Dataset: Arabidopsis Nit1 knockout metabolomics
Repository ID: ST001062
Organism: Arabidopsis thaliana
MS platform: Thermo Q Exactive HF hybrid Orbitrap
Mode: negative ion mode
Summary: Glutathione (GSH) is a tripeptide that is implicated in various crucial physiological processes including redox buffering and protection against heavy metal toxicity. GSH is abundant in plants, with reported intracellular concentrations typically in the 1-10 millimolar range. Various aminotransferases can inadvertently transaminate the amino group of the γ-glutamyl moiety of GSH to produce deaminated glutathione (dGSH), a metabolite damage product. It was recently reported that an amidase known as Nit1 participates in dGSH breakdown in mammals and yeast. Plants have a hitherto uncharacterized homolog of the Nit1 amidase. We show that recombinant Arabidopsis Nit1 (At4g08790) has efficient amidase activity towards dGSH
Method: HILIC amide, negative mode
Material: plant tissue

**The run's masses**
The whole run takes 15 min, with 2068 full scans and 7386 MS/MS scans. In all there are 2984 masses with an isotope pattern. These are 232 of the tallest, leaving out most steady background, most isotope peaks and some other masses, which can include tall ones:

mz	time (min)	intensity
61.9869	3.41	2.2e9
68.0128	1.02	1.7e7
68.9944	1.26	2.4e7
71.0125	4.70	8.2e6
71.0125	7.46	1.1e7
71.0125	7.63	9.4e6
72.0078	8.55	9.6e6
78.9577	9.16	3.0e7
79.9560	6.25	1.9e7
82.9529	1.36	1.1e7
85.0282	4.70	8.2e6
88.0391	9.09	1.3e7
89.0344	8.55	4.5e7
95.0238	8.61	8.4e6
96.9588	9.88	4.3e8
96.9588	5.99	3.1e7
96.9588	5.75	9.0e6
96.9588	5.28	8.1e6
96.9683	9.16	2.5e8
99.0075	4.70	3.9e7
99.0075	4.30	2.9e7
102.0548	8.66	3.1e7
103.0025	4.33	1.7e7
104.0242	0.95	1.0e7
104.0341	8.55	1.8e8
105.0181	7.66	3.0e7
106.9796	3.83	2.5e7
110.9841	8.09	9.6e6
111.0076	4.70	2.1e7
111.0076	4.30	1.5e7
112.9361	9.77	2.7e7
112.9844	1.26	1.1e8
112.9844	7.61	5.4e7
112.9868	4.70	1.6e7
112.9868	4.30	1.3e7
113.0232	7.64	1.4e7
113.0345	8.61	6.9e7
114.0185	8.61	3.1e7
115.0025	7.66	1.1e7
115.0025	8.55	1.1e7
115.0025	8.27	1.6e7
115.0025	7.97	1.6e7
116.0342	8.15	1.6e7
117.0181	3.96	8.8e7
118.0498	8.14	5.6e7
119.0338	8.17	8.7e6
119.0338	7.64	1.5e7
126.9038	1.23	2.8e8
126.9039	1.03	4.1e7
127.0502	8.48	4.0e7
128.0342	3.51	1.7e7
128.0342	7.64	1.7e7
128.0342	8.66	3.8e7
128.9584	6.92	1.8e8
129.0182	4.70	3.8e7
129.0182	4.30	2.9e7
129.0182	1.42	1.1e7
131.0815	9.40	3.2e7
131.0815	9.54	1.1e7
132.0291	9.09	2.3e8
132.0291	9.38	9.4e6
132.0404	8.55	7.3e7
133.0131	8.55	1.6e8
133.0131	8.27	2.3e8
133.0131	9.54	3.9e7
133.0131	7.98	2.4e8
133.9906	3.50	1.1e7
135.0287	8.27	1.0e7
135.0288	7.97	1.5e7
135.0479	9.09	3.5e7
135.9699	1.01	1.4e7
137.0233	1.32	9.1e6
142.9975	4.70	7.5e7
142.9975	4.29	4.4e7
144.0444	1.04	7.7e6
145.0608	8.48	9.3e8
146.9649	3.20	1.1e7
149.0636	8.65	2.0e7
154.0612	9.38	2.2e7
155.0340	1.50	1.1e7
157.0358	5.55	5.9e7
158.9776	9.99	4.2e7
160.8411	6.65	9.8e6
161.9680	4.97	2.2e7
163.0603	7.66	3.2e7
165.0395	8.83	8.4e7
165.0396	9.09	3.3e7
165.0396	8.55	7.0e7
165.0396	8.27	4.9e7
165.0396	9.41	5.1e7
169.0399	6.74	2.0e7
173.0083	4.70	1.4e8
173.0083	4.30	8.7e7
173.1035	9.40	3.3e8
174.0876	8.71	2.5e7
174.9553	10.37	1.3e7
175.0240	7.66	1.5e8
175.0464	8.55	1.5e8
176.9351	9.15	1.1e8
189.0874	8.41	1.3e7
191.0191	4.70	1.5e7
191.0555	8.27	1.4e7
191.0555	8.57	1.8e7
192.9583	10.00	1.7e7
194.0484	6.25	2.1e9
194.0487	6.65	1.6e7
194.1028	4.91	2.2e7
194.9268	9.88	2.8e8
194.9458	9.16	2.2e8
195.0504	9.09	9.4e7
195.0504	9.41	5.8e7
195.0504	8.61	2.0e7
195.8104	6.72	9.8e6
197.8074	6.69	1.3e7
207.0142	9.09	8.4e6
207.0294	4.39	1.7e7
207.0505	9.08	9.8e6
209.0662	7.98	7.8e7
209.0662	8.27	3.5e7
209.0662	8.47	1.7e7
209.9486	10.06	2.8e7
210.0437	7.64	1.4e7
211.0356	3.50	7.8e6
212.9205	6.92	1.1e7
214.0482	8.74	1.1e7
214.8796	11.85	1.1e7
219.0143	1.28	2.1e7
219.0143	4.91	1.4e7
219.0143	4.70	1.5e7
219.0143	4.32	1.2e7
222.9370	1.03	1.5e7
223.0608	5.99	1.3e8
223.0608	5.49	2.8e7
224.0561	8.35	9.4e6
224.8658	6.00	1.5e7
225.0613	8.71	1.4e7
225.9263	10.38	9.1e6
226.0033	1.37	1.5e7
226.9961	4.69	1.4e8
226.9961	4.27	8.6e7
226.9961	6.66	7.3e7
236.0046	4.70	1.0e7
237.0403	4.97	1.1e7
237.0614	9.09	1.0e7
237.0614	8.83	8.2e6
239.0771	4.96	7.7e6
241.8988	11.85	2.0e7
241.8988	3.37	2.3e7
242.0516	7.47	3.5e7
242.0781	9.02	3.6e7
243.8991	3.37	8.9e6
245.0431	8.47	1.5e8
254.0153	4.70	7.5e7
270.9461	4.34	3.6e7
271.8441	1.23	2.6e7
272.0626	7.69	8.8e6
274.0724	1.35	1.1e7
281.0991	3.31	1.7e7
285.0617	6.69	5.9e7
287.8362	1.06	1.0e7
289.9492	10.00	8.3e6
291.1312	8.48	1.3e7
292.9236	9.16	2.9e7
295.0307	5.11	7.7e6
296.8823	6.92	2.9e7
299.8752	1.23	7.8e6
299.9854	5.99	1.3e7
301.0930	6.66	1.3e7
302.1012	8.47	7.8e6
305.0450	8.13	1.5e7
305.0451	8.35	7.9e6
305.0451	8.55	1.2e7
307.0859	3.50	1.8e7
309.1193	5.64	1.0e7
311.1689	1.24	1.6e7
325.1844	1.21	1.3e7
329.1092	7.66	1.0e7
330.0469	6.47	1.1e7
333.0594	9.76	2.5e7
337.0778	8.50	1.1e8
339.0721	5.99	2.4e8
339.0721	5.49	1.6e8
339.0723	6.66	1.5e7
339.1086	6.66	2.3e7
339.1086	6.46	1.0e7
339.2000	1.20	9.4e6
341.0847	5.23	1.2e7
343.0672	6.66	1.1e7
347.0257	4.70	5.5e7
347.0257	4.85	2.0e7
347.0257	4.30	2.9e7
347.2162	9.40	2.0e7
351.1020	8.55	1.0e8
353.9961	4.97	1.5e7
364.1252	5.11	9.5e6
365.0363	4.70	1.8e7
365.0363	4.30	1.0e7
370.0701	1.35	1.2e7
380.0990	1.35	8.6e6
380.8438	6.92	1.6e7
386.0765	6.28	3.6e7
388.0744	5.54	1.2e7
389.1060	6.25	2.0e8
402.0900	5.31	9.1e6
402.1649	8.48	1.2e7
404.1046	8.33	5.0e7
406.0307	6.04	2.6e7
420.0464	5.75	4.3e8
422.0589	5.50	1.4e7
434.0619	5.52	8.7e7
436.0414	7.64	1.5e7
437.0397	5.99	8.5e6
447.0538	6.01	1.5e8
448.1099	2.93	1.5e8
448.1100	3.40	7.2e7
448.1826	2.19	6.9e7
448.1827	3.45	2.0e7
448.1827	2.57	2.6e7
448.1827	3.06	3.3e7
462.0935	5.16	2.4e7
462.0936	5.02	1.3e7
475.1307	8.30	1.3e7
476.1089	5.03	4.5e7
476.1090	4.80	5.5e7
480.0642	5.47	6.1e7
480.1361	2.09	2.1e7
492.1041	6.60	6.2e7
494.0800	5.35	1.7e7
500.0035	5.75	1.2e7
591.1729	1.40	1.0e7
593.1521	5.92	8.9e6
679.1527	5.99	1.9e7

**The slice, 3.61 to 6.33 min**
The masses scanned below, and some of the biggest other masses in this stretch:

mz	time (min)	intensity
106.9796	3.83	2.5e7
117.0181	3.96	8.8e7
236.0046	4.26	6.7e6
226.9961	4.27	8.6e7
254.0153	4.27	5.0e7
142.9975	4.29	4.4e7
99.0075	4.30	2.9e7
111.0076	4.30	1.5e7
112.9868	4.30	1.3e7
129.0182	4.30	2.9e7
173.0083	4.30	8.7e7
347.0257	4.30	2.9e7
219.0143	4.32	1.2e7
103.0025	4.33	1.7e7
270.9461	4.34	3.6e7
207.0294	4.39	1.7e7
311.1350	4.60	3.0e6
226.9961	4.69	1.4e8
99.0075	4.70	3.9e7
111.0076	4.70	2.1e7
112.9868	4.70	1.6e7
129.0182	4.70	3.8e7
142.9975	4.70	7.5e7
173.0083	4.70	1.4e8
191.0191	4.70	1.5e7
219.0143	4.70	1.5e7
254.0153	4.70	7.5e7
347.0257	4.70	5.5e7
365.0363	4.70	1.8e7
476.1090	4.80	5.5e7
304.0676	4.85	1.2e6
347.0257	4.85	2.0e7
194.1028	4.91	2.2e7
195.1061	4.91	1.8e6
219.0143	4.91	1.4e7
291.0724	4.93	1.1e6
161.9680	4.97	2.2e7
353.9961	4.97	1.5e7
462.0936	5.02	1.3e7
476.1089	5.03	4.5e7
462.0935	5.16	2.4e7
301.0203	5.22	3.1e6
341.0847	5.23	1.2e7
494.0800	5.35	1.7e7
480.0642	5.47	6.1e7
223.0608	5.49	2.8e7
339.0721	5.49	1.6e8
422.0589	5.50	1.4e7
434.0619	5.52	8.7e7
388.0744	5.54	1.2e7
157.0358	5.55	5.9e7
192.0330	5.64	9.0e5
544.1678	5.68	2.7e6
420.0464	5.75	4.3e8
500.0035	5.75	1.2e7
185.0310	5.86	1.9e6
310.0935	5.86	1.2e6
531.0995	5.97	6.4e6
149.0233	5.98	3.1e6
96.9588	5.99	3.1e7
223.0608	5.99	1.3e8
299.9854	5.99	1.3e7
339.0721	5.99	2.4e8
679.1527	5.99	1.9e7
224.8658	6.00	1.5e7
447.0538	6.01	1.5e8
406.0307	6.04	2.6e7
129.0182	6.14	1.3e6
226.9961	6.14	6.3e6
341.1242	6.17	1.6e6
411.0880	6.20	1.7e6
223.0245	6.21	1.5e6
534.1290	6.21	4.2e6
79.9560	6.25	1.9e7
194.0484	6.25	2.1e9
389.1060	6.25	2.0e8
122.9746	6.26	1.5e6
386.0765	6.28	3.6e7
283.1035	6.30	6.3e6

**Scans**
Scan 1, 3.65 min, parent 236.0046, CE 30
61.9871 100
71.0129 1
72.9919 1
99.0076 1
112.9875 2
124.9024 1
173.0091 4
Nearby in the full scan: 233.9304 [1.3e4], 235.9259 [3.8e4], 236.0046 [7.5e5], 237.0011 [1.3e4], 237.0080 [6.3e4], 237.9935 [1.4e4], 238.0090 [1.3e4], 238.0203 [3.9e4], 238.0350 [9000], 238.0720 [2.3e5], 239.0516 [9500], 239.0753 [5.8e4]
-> Formula candidates: C6H6NO9- 0.63; C7H10NO4S2- 0.36.

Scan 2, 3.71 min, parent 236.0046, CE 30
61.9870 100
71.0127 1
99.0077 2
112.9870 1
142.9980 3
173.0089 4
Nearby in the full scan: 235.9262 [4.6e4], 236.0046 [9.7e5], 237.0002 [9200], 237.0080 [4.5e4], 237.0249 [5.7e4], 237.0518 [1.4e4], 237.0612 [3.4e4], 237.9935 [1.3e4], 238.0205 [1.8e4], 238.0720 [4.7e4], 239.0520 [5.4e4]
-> Formula candidates: C6H6NO9- 0.66; C7H10NO4S2- 0.34.

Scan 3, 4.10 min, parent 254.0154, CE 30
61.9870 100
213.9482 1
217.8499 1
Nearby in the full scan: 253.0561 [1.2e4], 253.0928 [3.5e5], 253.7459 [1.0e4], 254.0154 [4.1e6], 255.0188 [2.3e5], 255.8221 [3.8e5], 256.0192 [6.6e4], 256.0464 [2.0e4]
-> Ion formula probably C6H8NO10-.

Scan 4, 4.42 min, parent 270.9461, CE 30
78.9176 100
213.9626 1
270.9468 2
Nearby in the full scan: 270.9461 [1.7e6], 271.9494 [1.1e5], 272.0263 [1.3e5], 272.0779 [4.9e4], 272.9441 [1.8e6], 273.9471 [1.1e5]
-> Ion formula probably C6H8BrO7-.
Fragment ions:
  m/z 78.9176 Br-

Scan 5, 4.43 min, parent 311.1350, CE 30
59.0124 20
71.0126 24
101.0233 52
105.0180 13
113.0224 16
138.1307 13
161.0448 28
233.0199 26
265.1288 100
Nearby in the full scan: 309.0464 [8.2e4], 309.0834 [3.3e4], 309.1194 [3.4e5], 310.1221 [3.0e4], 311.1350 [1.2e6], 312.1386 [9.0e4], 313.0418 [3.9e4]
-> Ion formula C12H23O9-; adduct and structure open.
Fragment ions:
  m/z 265.1288 C11H21O7-
  m/z 161.0448 C6H9O5-
  m/z 113.0224 C5H5O3-
  m/z 105.0180 C3H5O4-
  m/z 101.0233 C4H5O3-
  m/z 71.0126 C3H3O2-
  m/z 59.0124 C2H3O2-

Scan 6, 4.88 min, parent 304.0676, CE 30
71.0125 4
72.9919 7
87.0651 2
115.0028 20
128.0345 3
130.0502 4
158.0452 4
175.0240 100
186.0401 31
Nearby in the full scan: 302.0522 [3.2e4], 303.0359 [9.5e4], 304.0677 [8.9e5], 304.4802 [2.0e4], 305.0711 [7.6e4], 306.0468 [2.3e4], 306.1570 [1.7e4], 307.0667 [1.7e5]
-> Ion C11H14NO9-, likely [M-H]- of C11H15NO9; structure open.
Fragment ions:
  m/z 186.0401 C7H8NO5-
  m/z 175.0240 C6H7O6-
  m/z 158.0452 C6H8NO4-
  m/z 130.0502 C5H8NO3-
  m/z 115.0028 C4H3O4-
  m/z 72.9919 C2HO3-
  m/z 71.0125 C3H3O2-

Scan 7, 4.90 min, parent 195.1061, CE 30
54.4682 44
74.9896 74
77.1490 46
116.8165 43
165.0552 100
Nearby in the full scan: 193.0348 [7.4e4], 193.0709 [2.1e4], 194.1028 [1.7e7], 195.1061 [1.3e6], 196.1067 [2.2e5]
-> Ion formula probably C7H16NO5-. What was isolated is the M+1 isotope of that ion.

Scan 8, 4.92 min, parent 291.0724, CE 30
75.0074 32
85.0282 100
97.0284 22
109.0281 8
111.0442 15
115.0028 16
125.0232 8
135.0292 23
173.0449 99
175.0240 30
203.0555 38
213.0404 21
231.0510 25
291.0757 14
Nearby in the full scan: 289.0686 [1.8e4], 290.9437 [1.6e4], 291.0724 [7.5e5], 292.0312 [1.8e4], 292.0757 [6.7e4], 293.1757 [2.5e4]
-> The ion is best explained as C11H15O9-.
Fragment ions:
  m/z 203.0555 C8H11O6-
  m/z 175.0240 C6H7O6-
  m/z 173.0449 C7H9O5-
  m/z 135.0292 C4H7O5-
  m/z 125.0232 C6H5O3-
  m/z 115.0028 C4H3O4-
  m/z 111.0442 C6H7O2-
  m/z 109.0281 C6H5O2-
  m/z 97.0284 C5H5O2-
  m/z 85.0282 C4H5O2-
  m/z 75.0074 C2H3O3-

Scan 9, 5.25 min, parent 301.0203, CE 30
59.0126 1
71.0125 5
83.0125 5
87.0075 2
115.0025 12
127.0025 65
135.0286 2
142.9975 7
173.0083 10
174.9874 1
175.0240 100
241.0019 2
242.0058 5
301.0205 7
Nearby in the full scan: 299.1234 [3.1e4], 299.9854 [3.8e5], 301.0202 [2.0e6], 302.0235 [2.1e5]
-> Ion formula C11H9O10-; adduct and structure open. Another ion of the same compound would help confirm this.

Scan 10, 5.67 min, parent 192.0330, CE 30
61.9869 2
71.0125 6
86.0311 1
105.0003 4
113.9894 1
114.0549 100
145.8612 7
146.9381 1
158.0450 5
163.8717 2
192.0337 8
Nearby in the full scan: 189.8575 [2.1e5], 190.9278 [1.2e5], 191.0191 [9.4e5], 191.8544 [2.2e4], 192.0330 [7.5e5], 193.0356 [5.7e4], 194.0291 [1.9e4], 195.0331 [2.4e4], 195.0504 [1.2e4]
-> Ion C6H10NO4S-, likely [M-H]- of C6H11NO4S; structure open. Class: Carboxylic acids and derivatives.
Fragment ions:
  m/z 192.0337 C6H10NO4S- precursor
  m/z 158.0450 C6H8NO4-
  m/z 114.0549 C5H8NO2-
  m/z 71.0125 C3H3O2-
Structure candidates for C6H11NO4S [M-H]-, most likely first:
  16% 2-(1-carboxyethylamino)-3-sulfanylpropanoic acid, CC(NC(CS)C(=O)O)C(=O)O
  5% 2-(2-sulfanylethylamino)butanedioic acid, O=C(O)CC(NCCS)C(=O)O
  79% not listed

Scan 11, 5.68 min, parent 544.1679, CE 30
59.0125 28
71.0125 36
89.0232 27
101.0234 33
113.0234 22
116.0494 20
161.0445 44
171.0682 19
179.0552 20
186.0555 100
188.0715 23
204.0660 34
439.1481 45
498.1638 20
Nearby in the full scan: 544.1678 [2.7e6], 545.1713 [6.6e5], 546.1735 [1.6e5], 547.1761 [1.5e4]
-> Ion formula C23H30NO14-; adduct and structure open.
Fragment ions:
  m/z 204.0660 C11H10NO3-
  m/z 186.0555 C11H8NO2-
  m/z 179.0552 C6H11O6-
  m/z 171.0682 C11H9NO-•
  m/z 161.0445 C6H9O5-
  m/z 116.0494 C8H6N-
  m/z 113.0234 C5H5O3-
  m/z 101.0234 C4H5O3-
  m/z 89.0232 C3H5O3-
  m/z 71.0125 C3H3O2-
  m/z 59.0125 C2H3O2-

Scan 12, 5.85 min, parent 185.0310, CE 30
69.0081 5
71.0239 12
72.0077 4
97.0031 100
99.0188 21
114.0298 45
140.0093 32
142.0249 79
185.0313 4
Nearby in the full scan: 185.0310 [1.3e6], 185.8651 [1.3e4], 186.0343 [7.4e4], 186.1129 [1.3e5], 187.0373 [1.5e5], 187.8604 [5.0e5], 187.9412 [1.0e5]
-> Ion formula probably C5H5N4O4-.
Fragment ions:
  m/z 185.0313 C5H5N4O4- precursor
  m/z 142.0249 C4H4N3O3-
  m/z 140.0093 C4H2N3O3-
  m/z 114.0298 C3H4N3O2-
  m/z 99.0188 C3H3N2O2-
  m/z 97.0031 C3HN2O2-
  m/z 71.0239 C2H3N2O-
  m/z 69.0081 C2HN2O-

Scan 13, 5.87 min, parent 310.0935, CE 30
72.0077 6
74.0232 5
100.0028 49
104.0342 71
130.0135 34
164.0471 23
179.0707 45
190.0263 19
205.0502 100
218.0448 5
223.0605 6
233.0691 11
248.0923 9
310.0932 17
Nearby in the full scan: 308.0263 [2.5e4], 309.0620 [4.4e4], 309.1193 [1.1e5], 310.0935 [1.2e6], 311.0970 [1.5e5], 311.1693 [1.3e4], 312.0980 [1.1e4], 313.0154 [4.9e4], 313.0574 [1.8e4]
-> Ion formula C14H16NO7-; adduct and structure open.
Fragment ions:
  m/z 310.0932 C14H16NO7- precursor
  m/z 248.0923 C13H14NO4-
  m/z 223.0605 C11H11O5-
  m/z 218.0448 C11H8NO4-
  m/z 205.0502 C11H9O4-
  m/z 190.0263 C10H6O4-•
  m/z 179.0707 C10H11O3-
  m/z 164.0471 C9H8O3-•
  m/z 130.0135 C4H4NO4-
  m/z 104.0342 C3H6NO3-
  m/z 100.0028 C3H2NO3-
  m/z 74.0232 C2H4NO2-
  m/z 72.0077 C2H2NO2-

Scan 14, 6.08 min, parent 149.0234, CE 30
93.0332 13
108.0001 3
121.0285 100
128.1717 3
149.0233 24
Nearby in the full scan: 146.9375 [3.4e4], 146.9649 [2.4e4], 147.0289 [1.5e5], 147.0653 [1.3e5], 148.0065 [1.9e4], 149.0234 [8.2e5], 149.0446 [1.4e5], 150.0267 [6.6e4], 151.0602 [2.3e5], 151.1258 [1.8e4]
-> Ion formula probably C8H5O3-. A better scan would help confirm this.
Fragment ions:
  m/z 149.0233 C8H5O3- precursor
  m/z 121.0285 C7H5O2-
  m/z 93.0332 C6H5O-

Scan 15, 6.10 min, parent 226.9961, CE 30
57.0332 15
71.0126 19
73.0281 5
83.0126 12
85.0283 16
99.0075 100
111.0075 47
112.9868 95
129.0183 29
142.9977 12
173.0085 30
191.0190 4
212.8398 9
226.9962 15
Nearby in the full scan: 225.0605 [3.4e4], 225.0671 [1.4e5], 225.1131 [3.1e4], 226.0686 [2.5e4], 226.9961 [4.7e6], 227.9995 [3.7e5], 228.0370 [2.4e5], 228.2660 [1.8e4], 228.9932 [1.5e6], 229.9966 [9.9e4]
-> Ion C6H8ClO7-, likely [M-H]- of C6H9ClO7; structure open.
Fragment ions:
  m/z 226.9962 C6H8ClO7- precursor
  m/z 191.0190 C6H7O7-
  m/z 173.0085 C6H5O6-
  m/z 142.9977 C5H3O5-
  m/z 129.0183 C5H5O4-
  m/z 112.9868 C4HO4-
  m/z 111.0075 C5H3O3-
  m/z 99.0075 C4H3O3-
  m/z 85.0283 C4H5O2-
  m/z 83.0126 C4H3O2-
  m/z 73.0281 C3H5O2-
  m/z 71.0126 C3H3O2-
  m/z 57.0332 C3H5O-
Structure candidates, most likely first:
  8% O=C1OC(C(O)CO)C2(O)OC12O as [M+Cl]-
  7% 5-[(1S)-1,2-dihydroxyethyl]-4-hydroperoxyoxolane-2,3-dione, O=C1OC(C(O)CO)C(OO)C1=O as [M+Cl]-
  6% 5-[(1S)-1,2-dihydroxyethyl]-3,3-dihydroxyoxolane-2,4-dione, O=C1OC(C(O)CO)C(=O)C1(O)O as [M+Cl]-
  4% O=C(O)C(O)C(O)C(Cl)C(O)C(=O)O as [M-H]- (in silico)
  75% not listed

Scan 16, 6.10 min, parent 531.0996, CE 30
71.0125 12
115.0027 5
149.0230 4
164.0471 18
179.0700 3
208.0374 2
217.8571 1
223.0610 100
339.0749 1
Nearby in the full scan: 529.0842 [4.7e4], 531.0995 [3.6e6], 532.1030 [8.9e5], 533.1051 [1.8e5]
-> Small ions: 115.0027 C4H3O4-, 71.0125 C3H3O2-. Formula candidates: C22H27O11S2- 0.13.

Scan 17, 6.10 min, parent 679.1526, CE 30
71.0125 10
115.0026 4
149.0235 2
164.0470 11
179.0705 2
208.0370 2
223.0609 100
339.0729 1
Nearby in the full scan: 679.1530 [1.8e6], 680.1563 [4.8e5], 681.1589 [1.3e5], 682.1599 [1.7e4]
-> Ion formula C30H31O18-; adduct and structure open.

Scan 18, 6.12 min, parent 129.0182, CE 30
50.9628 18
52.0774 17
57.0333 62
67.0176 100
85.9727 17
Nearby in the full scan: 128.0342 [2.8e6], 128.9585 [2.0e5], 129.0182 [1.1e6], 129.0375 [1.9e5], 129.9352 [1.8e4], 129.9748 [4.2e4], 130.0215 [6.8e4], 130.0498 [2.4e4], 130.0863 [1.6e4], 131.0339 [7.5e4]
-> Ion formula C5H5O4-; adduct and structure open. A better scan would help confirm this.
Fragment ions:
  m/z 67.0176 C4H3O-
  m/z 57.0333 C3H5O-

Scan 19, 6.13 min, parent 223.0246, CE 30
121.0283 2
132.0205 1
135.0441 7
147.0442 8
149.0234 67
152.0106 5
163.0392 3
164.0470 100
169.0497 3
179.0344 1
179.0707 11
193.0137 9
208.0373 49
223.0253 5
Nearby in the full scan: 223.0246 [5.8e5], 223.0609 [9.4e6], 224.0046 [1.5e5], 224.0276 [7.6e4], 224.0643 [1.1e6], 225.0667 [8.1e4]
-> Ion C10H7O6-, likely [M-H]- of C10H8O6; structure open. Some main peaks are unassigned, so the spectrum may be mixed. The spectrum may be mixed.

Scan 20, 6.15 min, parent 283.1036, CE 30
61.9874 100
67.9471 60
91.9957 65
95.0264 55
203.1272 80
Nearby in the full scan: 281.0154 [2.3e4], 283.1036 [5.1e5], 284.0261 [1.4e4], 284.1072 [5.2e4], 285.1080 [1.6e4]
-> Ion formula C10H19O9-; adduct and structure open. A better scan would help confirm this. Some main peaks are unassigned, so the spectrum may be mixed.

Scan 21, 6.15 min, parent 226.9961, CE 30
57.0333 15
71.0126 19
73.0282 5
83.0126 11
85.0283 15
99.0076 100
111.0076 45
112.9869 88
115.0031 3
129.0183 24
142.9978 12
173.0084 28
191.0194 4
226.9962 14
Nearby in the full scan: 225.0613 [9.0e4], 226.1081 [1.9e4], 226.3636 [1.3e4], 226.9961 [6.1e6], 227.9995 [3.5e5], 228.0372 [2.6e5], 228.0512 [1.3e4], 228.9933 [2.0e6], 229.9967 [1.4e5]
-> Ion C6H8ClO7-, likely [M-H]- of C6H9ClO7; structure open.
Fragment ions:
  m/z 226.9962 C6H8ClO7- precursor
  m/z 191.0194 C6H7O7-
  m/z 173.0084 C6H5O6-
  m/z 142.9978 C5H3O5-
  m/z 129.0183 C5H5O4-
  m/z 112.9869 C4HO4-
  m/z 111.0076 C5H3O3-
  m/z 99.0076 C4H3O3-
  m/z 85.0283 C4H5O2-
  m/z 83.0126 C4H3O2-
  m/z 73.0282 C3H5O2-
  m/z 71.0126 C3H3O2-
  m/z 57.0333 C3H5O-
Structure candidates, most likely first:
  8% O=C1OC(C(O)CO)C2(O)OC12O as [M+Cl]-
  7% 5-[(1S)-1,2-dihydroxyethyl]-4-hydroperoxyoxolane-2,3-dione, O=C1OC(C(O)CO)C(OO)C1=O as [M+Cl]-
  6% 5-[(1S)-1,2-dihydroxyethyl]-3,3-dihydroxyoxolane-2,4-dione, O=C1OC(C(O)CO)C(=O)C1(O)O as [M+Cl]-
  4% O=C(O)C(O)C(O)C(Cl)C(O)C(=O)O as [M-H]- (in silico)
  75% not listed

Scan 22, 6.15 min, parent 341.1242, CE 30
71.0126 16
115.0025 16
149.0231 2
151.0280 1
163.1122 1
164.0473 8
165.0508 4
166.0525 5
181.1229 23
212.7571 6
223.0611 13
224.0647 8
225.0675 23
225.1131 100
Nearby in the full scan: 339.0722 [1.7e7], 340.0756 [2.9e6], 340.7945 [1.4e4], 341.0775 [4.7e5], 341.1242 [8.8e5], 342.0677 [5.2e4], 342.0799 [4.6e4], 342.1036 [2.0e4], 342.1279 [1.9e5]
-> Ion C16H21O8-, likely [M-H]- of C16H22O8; structure open.

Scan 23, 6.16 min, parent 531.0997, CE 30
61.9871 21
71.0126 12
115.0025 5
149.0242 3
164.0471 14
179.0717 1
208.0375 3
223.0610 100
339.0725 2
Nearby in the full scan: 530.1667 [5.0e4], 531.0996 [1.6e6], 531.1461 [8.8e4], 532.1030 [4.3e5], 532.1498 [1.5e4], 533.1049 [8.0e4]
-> Small ions: 115.0025 C4H3O4-, 71.0126 C3H3O2-.

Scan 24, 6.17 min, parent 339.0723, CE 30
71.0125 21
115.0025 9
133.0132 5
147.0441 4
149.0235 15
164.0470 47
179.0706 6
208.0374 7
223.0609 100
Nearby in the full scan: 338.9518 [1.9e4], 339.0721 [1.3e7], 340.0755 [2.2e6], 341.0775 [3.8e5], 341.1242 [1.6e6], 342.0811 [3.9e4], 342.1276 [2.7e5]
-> Neutral formula C15H16O9 ([M-H]-); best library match Sinapoyl malate, SMILES O(C(=O)C=Cc1cc(OC)c(O)c(OC)c1)C(CC(=O)O)C(=O)O. Class: Phenylpropanoids and polyketides / Cinnamic acids and derivatives.
Fragment ions:
  m/z 179.0706 C10H11O3- (piece *C=Cc1cc(OC)c(O)c(OC)c1)
  m/z 164.0470 C9H8O3-•
  m/z 149.0235 C8H5O3-
  m/z 147.0441 C9H7O2-
  m/z 133.0132 C4H5O5- (piece *OC(CC(=O)O)C(=O)O)
  m/z 115.0025 C4H3O4- (piece *C(CC(=O)O)C(=O)O)
  m/z 71.0125 C3H3O2-

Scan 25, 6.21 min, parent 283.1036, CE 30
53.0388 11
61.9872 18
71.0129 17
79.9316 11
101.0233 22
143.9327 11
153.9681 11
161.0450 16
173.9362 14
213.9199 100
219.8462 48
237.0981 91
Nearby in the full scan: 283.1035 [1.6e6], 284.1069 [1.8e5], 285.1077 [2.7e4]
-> Ion formula probably C10H19O9-. Some main peaks are unassigned, so the spectrum may be mixed.

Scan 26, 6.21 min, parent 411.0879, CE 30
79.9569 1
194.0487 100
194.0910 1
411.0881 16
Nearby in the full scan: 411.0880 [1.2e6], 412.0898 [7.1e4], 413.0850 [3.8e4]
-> Ion formula probably C12H24N2NaO8S2-. Another ion of the same compound would help confirm this.
Fragment ions:
  m/z 411.0881 C12H24N2NaO8S2- precursor
  m/z 194.0487 C6H12NO4S-

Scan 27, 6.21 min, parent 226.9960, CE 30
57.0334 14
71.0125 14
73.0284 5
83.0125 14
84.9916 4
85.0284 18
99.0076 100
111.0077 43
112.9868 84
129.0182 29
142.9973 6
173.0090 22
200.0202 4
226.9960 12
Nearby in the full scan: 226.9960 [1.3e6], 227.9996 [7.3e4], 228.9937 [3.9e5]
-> Ion C6H8ClO7-, likely [M-H]- of C6H9ClO7; structure open.
Fragment ions:
  m/z 226.9960 C6H8ClO7- precursor
  m/z 142.9973 C5H3O5-
  m/z 129.0182 C5H5O4-
  m/z 112.9868 C4HO4-
  m/z 111.0077 C5H3O3-
  m/z 99.0076 C4H3O3-
  m/z 85.0284 C4H5O2-
  m/z 83.0125 C4H3O2-
  m/z 73.0284 C3H5O2-
  m/z 71.0125 C3H3O2-
  m/z 57.0334 C3H5O-
Structure candidates, most likely first:
  8% O=C1OC(C(O)CO)C2(O)OC12O as [M+Cl]-
  7% 5-[(1S)-1,2-dihydroxyethyl]-4-hydroperoxyoxolane-2,3-dione, O=C1OC(C(O)CO)C(OO)C1=O as [M+Cl]-
  6% 5-[(1S)-1,2-dihydroxyethyl]-3,3-dihydroxyoxolane-2,4-dione, O=C1OC(C(O)CO)C(=O)C1(O)O as [M+Cl]-
  4% O=C(O)C(O)C(O)C(Cl)C(O)C(=O)O as [M-H]- (in silico)
  75% not listed

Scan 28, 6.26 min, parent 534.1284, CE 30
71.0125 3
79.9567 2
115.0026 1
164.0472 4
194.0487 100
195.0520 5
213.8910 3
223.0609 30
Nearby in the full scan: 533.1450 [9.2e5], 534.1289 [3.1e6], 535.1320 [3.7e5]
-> Formula candidates: C21H28NO13S- 0.35.

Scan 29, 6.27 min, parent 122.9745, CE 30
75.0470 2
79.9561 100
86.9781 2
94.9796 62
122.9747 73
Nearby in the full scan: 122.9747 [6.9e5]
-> Reads as inorganic or metal-containing ion.

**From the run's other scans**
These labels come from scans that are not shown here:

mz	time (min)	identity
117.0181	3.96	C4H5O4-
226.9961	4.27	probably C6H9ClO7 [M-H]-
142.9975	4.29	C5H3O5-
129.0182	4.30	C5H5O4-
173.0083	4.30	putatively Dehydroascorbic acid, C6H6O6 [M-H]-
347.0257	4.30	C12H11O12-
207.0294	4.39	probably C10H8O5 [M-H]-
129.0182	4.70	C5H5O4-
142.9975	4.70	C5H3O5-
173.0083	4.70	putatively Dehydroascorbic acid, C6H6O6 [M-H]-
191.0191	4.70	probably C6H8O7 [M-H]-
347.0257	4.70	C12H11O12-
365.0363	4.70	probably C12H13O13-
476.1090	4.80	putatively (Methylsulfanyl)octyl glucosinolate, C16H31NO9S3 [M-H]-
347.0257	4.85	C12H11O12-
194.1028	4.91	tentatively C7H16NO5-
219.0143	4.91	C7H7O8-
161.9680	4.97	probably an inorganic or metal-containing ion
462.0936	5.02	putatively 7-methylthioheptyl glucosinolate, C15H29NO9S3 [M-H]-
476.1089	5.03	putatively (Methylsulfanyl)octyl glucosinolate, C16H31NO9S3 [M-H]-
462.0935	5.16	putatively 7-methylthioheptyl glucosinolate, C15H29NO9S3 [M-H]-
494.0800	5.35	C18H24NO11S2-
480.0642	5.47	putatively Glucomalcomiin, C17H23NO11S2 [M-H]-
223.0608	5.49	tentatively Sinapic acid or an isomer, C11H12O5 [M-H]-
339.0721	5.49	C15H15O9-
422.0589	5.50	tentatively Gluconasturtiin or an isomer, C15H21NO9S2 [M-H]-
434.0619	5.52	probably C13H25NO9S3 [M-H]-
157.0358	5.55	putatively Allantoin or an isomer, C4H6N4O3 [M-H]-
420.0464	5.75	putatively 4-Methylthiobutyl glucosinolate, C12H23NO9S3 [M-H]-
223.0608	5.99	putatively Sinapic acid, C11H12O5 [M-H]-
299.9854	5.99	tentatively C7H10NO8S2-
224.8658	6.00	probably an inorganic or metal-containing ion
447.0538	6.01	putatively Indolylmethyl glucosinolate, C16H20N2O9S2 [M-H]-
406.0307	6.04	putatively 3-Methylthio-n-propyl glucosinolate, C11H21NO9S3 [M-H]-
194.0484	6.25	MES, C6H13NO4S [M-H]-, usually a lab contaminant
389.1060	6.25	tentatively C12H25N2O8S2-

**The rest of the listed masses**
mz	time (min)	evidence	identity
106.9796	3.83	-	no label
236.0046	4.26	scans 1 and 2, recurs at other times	no label (perhaps background, or a peak's tail)
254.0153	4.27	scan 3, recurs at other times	tentatively C6H8NO10- (perhaps background, or a peak's tail)
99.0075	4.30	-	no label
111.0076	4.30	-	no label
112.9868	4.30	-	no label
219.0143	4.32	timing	probably [M+HCOO]- of the molecule that gives 173.0083 (putatively Dehydroascorbic acid)
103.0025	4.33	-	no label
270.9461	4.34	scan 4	tentatively C6H8BrO7-
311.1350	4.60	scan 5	C12H23O9-
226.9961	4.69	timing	probably [M+Cl]- of the molecule that gives 191.0191 (C6H8O7)
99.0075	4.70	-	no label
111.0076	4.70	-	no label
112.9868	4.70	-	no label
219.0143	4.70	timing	probably [M+HCOO]- of the molecule that gives 173.0083 (putatively Dehydroascorbic acid)
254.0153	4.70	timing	probably [M+NO3]- of the molecule that gives 191.0191 (C6H8O7)
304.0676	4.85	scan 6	probably C11H15NO9 [M-H]-
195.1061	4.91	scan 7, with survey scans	probably an isotope peak of 194.1028
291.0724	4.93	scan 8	C11H15O9-
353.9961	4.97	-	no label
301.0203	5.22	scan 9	probably C11H9O10-
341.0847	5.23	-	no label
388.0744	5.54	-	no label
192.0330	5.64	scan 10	probably C6H11NO4S [M-H]-
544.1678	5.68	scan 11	C23H30NO14-
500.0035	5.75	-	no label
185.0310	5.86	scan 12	tentatively C5H5N4O4-
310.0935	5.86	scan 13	C14H16NO7-
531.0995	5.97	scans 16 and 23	no label
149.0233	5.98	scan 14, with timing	C8H5O3-, probably an in-source fragment of the molecule that gives 339.0721 (putatively Sinapoyl malate)
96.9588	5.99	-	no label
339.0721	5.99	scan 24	putatively Sinapoyl malate, C15H16O9 [M-H]-
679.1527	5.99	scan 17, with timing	probably [2M-H]- of the molecule that gives 339.0721 (putatively Sinapoyl malate)
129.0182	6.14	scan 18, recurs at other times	probably C5H5O4- (perhaps background, or a peak's tail)
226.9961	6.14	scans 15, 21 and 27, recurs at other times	probably C6H9ClO7 [M-H]- (perhaps background, or a peak's tail)
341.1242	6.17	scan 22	probably C16H22O8 [M-H]-
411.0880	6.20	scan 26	tentatively C12H24N2NaO8S2-
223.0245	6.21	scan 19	probably C10H8O6 [M-H]- (the spectrum may be mixed)
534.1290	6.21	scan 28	no label
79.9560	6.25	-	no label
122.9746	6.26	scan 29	probably an inorganic or metal-containing ion
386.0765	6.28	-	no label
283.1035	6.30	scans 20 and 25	probably C10H19O9- (the spectrum may be mixed)

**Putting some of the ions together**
- At 4.30 min, 2 masses probably come from one molecule, putatively Dehydroascorbic acid (C6H6O6): 173.0083 [M-H]- and 219.0143 [M+HCOO]-.
- At 4.70 min, 2 masses probably come from one molecule, putatively Dehydroascorbic acid (C6H6O6): 173.0083 [M-H]- and 219.0143 [M+HCOO]-.
- At 4.70 min, 3 masses probably come from one molecule, C6H8O7: 191.0191 [M-H]-, 226.9961 [M+Cl]- and 254.0153 [M+NO3]-.
- At 5.99 min, 3 masses probably come from one molecule, putatively Sinapoyl malate (C15H16O9): 339.0721 [M-H]-, 679.1527 [2M-H]- and 149.0233 fragment.